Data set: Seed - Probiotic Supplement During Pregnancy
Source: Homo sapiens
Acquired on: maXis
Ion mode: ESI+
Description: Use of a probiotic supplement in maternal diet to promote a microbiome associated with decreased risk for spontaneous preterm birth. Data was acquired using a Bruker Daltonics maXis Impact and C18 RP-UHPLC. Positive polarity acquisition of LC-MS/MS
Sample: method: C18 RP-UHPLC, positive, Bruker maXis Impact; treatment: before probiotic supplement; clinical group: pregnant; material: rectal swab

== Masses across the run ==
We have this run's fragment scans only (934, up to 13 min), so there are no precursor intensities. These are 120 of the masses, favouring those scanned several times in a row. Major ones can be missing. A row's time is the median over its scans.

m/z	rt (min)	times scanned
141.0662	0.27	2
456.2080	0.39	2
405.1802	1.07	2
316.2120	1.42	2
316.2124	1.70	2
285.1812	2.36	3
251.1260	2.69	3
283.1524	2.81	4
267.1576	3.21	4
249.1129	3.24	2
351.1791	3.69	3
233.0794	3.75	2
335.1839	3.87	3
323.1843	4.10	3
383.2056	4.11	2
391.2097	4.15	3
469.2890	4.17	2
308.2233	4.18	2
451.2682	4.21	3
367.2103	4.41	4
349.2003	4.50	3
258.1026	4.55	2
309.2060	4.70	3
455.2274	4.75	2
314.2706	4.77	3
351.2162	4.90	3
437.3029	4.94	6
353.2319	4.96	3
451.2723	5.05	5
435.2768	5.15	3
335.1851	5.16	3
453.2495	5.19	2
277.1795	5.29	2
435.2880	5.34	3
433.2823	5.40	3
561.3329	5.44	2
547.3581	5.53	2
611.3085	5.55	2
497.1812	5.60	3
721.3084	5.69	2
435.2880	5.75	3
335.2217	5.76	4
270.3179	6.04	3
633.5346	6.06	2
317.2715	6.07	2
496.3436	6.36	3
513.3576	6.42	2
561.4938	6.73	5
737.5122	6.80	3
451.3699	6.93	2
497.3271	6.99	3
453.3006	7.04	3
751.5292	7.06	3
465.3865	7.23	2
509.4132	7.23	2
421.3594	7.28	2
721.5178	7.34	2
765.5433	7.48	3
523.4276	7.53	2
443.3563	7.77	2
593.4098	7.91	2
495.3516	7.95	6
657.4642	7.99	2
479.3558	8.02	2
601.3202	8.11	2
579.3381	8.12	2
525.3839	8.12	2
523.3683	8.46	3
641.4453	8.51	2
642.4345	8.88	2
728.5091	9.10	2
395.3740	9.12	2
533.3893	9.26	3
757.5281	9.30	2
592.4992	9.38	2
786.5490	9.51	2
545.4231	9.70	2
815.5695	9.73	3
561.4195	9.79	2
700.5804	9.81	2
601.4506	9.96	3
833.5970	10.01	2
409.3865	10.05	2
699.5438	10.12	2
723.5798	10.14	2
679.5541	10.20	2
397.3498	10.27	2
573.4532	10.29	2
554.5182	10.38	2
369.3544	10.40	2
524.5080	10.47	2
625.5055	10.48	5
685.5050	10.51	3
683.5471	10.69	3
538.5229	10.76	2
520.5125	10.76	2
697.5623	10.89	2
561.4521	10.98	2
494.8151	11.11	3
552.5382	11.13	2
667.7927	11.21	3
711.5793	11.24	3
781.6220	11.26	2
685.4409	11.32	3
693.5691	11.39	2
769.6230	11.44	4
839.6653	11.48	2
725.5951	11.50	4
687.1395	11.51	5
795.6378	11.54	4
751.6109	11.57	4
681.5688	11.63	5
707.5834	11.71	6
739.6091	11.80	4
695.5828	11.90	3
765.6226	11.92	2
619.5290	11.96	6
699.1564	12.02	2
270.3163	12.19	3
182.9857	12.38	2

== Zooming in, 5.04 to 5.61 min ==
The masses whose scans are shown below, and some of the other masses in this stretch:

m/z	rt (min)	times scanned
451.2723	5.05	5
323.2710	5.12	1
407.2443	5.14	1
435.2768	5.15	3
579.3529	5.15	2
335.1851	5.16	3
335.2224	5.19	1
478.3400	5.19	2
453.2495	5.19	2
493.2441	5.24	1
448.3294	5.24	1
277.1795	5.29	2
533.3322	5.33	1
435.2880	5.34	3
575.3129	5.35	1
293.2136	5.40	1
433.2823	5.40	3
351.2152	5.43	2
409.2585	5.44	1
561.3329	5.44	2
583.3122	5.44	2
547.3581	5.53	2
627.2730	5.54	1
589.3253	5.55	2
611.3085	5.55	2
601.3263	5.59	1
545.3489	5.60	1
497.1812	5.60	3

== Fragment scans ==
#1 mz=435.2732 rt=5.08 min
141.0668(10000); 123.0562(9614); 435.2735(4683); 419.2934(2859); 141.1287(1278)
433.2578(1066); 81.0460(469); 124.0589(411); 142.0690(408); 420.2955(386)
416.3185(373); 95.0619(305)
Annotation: Candidate ion formulas, none certain: C20H39N2O8+, score 0.33.

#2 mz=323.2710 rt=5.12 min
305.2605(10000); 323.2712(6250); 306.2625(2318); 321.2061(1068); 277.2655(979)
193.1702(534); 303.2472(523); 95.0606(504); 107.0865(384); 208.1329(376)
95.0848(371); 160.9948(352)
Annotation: Ion C19H35N2O2+, likely [M+H]+ of C19H34N2O2; structure open.
Peak assignments:
  323.2712 precursor
  305.2605 C19H33N2O+ (H2O lost)
  277.2655 C18H33N2+ (CH2O2 lost)
  193.1702 C12H21N2+
  95.0606 C5H7N2+

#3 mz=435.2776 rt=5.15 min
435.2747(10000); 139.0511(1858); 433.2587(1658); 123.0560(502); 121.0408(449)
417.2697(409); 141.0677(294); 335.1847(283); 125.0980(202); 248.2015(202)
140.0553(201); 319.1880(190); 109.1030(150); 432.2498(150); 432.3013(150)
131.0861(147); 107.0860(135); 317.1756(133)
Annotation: Precursor loses H2O to 417.2697. By mass alone: 109.1030 C8H13+.

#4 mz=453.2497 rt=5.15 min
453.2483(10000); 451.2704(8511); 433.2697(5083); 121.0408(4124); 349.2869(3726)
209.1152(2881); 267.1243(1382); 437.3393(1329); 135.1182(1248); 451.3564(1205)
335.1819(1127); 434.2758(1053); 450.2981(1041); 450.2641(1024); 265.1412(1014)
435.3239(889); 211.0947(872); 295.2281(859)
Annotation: Best ion formula, uncertain: C23H34N4NaO4+. This ion alone may not settle the call.

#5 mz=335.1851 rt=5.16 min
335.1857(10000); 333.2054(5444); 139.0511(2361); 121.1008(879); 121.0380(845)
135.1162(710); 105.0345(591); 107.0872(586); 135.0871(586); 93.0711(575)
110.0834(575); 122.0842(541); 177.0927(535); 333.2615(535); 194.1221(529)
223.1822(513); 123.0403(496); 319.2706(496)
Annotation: By mass alone: 107.0872 C8H11+, 93.0711 C7H9+.

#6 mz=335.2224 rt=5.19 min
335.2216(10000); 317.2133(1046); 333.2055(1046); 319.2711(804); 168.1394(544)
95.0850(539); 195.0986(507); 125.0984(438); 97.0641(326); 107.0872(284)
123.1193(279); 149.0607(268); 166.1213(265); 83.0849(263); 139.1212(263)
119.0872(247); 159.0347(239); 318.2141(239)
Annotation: Best ion formula, uncertain: C18H32NaO4+. This ion alone may not settle the call.
Peak assignments:
  335.2216 precursor
  317.2133 C18H30NaO3+ (H2O lost)
  195.0986 C9H16NaO3+
  149.0607 C9H9O2+
  125.0984 C8H13O+
  123.1193 C9H15+
  119.0872 C9H11+
  107.0872 C8H11+
  83.0849 C6H11+

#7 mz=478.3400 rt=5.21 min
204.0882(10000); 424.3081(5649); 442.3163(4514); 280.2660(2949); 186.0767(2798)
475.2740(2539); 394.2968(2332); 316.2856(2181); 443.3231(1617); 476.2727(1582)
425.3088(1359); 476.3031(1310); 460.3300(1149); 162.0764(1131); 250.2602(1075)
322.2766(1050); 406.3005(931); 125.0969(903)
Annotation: Ion C24H48NO8+, likely [M+H]+ of C24H47NO8; structure open. This scan alone may not settle the call.
Peak assignments:
  460.3300 C24H46NO7+ (H2O lost)
  442.3163 C24H44NO6+ (2 H2O lost)
  424.3081 C24H42NO5+ (3 H2O lost)
  406.3005 C24H40NO4+
  394.2968 C23H40NO4+
  316.2856 C18H38NO3+
  280.2660 C18H34NO+
  204.0882 C8H14NO5+
  186.0767 C8H12NO4+
  162.0764 C6H12NO4+
  125.0969 C8H13O+

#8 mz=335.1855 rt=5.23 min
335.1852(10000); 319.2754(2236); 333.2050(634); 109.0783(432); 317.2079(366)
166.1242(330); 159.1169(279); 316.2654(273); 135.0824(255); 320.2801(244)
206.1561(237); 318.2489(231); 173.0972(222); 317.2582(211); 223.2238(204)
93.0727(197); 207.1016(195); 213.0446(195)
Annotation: By mass alone: 109.0783 C6H9N2+.

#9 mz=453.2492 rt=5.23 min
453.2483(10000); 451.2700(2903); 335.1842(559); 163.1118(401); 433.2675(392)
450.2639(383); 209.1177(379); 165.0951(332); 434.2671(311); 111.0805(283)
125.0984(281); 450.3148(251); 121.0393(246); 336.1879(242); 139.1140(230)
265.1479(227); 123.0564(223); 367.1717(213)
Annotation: Best ion formula, uncertain: C23H34N4NaO4+. This ion alone may not settle the call.

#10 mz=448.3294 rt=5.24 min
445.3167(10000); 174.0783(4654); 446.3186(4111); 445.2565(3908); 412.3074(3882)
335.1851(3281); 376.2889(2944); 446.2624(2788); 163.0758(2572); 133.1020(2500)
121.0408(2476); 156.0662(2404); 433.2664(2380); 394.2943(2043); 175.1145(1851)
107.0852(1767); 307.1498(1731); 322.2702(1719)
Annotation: Precursor loses 2 H2O to 412.3074.

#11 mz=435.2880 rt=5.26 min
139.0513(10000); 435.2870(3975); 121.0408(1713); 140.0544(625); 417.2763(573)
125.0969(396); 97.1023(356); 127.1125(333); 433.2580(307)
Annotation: Ion C24H39N2O5+, likely [M+H]+ of C24H38N2O5; structure open.
Peak assignments:
  435.2870 precursor
  417.2763 C24H37N2O4+ (H2O lost)
  139.0513 C6H7N2O2+
  121.0408 C6H5N2O+
Possible structures for C24H38N2O5 [M+H]+ (probability):
  O=C(O)CCCCCCCCCCCCCCCCC(=O)Nc1ncccc1C(=O)O (in silico), p=0.11
  something else, p=0.89

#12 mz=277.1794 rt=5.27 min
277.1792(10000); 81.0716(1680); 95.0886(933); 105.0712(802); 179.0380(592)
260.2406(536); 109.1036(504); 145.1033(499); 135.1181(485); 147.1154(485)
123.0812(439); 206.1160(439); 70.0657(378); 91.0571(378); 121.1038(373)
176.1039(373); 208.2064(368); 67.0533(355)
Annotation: By mass alone: 135.1181 C10H15+, 121.1038 C9H13+, 109.1036 C8H13+, 105.0712 C8H9+, 81.0716 C6H9+, 70.0657 C4H8N+. Possible markers: 70.0657 (proline immonium).

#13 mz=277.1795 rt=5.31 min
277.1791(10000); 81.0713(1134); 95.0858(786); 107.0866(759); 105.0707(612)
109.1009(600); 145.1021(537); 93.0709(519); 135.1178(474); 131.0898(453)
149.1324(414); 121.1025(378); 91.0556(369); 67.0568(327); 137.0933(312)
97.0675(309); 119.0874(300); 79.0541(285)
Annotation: Best ion formula, uncertain: C15H26NaO3+. This scan alone may not settle the call.
Peak assignments:
  277.1791 precursor
  145.1021 C11H13+
  137.0933 C7H14NaO+
  135.1178 C10H15+
  121.1025 C9H13+
  119.0874 C9H11+
  107.0866 C8H11+
  105.0707 C8H9+
  95.0858 C7H11+
  93.0709 C7H9+
  91.0556 C7H7+
  81.0713 C6H9+
Possible structures for C15H26O3 [M+Na]+ (probability):
  15-hydroxyculmorin, CC1(CO)CCCC2(C)C3C(O)CC2(C)C(O)C31, p=0.07
  5-hydroxyculmorin, CC1(C)C(O)CCC2(C)C3C(O)CC2(C)C(O)C31, p=0.03
  something else, p=0.90

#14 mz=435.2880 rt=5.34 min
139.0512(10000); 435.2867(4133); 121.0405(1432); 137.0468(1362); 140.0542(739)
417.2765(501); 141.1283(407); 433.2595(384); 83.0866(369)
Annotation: Ion C24H39N2O5+, likely [M+H]+ of C24H38N2O5; structure open. This scan alone may not settle the call.
Peak assignments:
  435.2867 precursor
  417.2765 C24H37N2O4+ (H2O lost)
  141.1283 C9H17O+
  139.0512 C6H7N2O2+
  137.0468 C4H9O5+
  121.0405 C6H5N2O+

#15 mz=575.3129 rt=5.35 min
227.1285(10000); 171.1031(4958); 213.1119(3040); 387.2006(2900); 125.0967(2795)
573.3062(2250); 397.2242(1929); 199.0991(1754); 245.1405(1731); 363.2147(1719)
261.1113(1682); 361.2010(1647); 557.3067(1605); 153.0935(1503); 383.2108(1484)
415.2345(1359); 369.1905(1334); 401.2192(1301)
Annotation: Best ion formula, uncertain: C28H47O12+.
Peak assignments:
  415.2345 C21H35O8+
  401.2192 C20H33O8+
  397.2242 C21H33O7+
  387.2006 C19H31O8+
  383.2108 C20H31O7+
  369.1905 C19H29O7+
  245.1405 C12H21O5+
  227.1285 C12H19O4+
  213.1119 C11H17O4+
  199.0991 C10H15O4+
  171.1031 C9H15O3+
  153.0935 C9H13O2+
  125.0967 C8H13O+

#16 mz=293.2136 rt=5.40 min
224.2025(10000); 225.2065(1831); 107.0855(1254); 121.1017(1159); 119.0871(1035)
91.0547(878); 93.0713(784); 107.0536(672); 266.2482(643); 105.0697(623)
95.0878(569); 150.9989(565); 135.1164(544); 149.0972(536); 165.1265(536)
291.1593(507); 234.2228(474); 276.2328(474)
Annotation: By mass alone: 119.0871 C9H11+, 95.0878 C7H11+, 93.0713 C7H9+.

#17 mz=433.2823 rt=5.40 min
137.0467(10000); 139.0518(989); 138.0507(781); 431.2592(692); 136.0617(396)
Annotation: Best ion formula, uncertain: C23H37N4O4+.
Peak assignments:
  137.0467 C5H5N4O+

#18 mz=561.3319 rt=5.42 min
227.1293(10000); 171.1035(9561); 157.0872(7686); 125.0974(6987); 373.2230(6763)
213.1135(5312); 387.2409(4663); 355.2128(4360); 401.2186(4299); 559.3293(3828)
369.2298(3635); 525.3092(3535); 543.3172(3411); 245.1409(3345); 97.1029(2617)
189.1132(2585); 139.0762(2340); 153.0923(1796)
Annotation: Best ion formula, uncertain: C28H49O11+.
Peak assignments:
  543.3172 C28H47O10+ (H2O lost)
  525.3092 C28H45O9+ (2 H2O lost)
  401.2186 C20H33O8+
  387.2409 C20H35O7+
  373.2230 C19H33O7+
  369.2298 C20H33O6+
  355.2128 C19H31O6+
  245.1409 C12H21O5+
  227.1293 C12H19O4+
  213.1135 C11H17O4+
  189.1132 C9H17O4+
  171.1035 C9H15O3+
  157.0872 C8H13O3+
  153.0923 C9H13O2+
  139.0762 C8H11O2+
  125.0974 C8H13O+
  97.1029 C7H13+

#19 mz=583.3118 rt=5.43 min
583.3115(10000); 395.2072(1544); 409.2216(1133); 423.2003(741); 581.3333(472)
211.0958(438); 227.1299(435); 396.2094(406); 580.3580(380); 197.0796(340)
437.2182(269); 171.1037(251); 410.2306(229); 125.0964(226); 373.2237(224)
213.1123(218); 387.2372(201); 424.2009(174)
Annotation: Best ion formula, uncertain: C28H48NaO11+.
Peak assignments:
  583.3115 precursor
  437.2182 C21H34NaO8+
  423.2003 C20H32NaO8+
  227.1299 C12H19O4+
  211.0958 C9H16NaO4+
  197.0796 C8H14NaO4+
  171.1037 C9H15O3+

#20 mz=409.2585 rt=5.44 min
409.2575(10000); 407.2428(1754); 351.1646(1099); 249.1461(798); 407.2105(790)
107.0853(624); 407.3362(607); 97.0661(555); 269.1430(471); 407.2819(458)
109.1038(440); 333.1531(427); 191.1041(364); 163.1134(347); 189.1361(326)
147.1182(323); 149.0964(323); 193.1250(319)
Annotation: By mass alone: 109.1038 C8H13+.

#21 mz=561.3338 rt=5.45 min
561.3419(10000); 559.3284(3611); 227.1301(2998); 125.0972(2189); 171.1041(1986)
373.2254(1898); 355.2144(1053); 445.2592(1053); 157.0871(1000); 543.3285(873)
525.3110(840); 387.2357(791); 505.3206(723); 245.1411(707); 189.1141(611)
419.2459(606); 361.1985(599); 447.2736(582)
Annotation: Precursor loses 2 H2O to 525.3110.

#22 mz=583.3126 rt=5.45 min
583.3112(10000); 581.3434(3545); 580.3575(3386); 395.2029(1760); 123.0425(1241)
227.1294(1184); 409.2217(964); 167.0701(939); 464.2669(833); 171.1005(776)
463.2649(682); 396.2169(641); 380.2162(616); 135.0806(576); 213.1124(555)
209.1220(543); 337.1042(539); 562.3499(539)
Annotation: Best ion formula, uncertain: C28H48NaO11+. This ion alone may not settle the call.
Peak assignments:
  583.3112 precursor
  395.2029 C19H32NaO7+
  171.1005 C7H16NaO3+
  123.0425 C5H8NaO2+

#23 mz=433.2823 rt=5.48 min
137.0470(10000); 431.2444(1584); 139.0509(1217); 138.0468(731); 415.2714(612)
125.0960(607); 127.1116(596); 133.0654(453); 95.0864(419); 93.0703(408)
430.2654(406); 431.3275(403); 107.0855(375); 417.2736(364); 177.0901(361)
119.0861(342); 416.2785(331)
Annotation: Candidate ion formulas, none certain: C23H37N4O4+, score 0.16.

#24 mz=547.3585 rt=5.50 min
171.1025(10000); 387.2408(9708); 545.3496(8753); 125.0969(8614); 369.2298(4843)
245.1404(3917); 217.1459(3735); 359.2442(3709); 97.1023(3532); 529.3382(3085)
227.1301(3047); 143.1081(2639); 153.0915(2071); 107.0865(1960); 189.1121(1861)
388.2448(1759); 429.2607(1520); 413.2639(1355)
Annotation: By mass alone: 97.1023 C7H13+. Candidate ion formulas, none certain: C31H51N2O4S+, score 0.09.

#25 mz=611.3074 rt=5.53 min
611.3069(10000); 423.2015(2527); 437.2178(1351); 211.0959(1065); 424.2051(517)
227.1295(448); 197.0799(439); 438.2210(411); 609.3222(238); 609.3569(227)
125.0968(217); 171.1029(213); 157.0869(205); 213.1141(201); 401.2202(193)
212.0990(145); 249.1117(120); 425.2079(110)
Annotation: Best ion formula, uncertain: C29H48NaO12+.
Peak assignments:
  611.3069 precursor
  213.1141 C11H17O4+
  197.0799 C8H14NaO4+
  171.1029 C9H15O3+
  157.0869 C8H13O3+
  125.0968 C8H13O+

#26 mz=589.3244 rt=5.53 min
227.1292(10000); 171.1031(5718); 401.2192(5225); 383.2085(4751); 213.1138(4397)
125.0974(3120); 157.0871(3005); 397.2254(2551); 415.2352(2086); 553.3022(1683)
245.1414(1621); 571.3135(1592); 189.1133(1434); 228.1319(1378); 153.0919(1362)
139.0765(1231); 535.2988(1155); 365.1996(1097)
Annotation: Best ion formula, uncertain: C29H49O12+.
Peak assignments:
  571.3135 C29H47O11+ (H2O lost)
  553.3022 C29H45O10+ (2 H2O lost)
  535.2988 C29H43O9+ (3 H2O lost)
  415.2352 C21H35O8+
  401.2192 C20H33O8+
  397.2254 C21H33O7+
  383.2085 C20H31O7+
  365.1996 C20H29O6+
  245.1414 C12H21O5+
  227.1292 C12H19O4+
  213.1138 C11H17O4+
  189.1133 C9H17O4+
  171.1031 C9H15O3+
  157.0871 C8H13O3+
  153.0919 C9H13O2+
  139.0765 C8H11O2+
  125.0974 C8H13O+

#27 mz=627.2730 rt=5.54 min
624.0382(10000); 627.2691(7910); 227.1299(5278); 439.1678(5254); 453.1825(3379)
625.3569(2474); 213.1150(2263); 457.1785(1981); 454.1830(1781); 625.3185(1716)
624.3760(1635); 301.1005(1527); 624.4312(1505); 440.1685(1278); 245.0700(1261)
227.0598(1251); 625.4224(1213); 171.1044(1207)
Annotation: Best ion formula, uncertain: C36H39N2O8+. This ion alone may not settle the call.
Peak assignments:
  627.2691 precursor
  457.1785 C27H25N2O5+
  453.1825 C28H25N2O4+
  439.1678 C27H23N2O4+
  227.1299 C12H19O4+
  213.1150 C11H17O4+
  171.1044 C9H15O3+

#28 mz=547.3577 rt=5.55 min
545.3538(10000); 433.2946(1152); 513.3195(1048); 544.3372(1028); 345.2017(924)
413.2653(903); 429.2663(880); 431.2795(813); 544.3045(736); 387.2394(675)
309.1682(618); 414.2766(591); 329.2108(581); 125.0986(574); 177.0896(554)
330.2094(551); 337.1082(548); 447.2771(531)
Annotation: By mass alone: 125.0986 C8H13O+.

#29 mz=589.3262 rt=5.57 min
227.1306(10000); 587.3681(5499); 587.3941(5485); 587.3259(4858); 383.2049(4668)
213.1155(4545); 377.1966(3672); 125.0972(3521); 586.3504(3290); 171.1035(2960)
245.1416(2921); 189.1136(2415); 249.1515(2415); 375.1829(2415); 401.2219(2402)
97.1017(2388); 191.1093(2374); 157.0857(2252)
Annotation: Best ion formula, uncertain: C29H49O12+.
Peak assignments:
  401.2219 C20H33O8+
  249.1515 C15H21O3+
  245.1416 C12H21O5+
  227.1306 C12H19O4+
  213.1155 C11H17O4+
  191.1093 C12H15O2+
  189.1136 C9H17O4+
  171.1035 C9H15O3+
  157.0857 C8H13O3+
  125.0972 C8H13O+
  97.1017 C7H13+

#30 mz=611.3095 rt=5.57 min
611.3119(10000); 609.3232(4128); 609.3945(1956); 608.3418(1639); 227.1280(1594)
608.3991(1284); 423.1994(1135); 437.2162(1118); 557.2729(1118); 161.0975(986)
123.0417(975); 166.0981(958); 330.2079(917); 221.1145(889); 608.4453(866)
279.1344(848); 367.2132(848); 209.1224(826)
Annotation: The ion is C29H48NaO12+. This scan alone may not settle the call.
Peak assignments:
  611.3119 precursor
  423.1994 C20H32NaO8+
  221.1145 C11H18NaO3+
  161.0975 C11H13O+
  123.0417 C5H8NaO2+

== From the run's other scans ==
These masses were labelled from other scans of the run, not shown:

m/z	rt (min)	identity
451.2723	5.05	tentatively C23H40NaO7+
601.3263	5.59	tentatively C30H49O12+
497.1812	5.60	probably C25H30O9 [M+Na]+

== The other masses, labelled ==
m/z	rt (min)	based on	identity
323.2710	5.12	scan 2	probably C19H34N2O2 [M+H]+
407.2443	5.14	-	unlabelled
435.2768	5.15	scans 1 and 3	unlabelled
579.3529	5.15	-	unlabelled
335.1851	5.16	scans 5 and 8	unlabelled
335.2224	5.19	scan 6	tentatively C18H32NaO4+
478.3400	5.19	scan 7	probably C24H47NO8 [M+H]+
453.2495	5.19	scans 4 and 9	tentatively C23H34N4NaO4+
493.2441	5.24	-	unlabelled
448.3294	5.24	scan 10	unlabelled
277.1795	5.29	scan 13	tentatively C15H26NaO3+
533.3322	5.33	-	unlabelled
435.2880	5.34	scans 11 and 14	probably C24H38N2O5 [M+H]+
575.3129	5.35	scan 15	tentatively C28H47O12+
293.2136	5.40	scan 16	unlabelled
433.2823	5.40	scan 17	tentatively C23H37N4O4+
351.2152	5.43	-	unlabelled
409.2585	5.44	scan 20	unlabelled
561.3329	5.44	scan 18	tentatively C28H49O11+
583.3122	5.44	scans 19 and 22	tentatively C28H48NaO11+
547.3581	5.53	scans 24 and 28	unlabelled
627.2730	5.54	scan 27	tentatively C36H39N2O8+
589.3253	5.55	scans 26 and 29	tentatively C29H49O12+
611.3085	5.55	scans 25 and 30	tentatively C29H48NaO12+
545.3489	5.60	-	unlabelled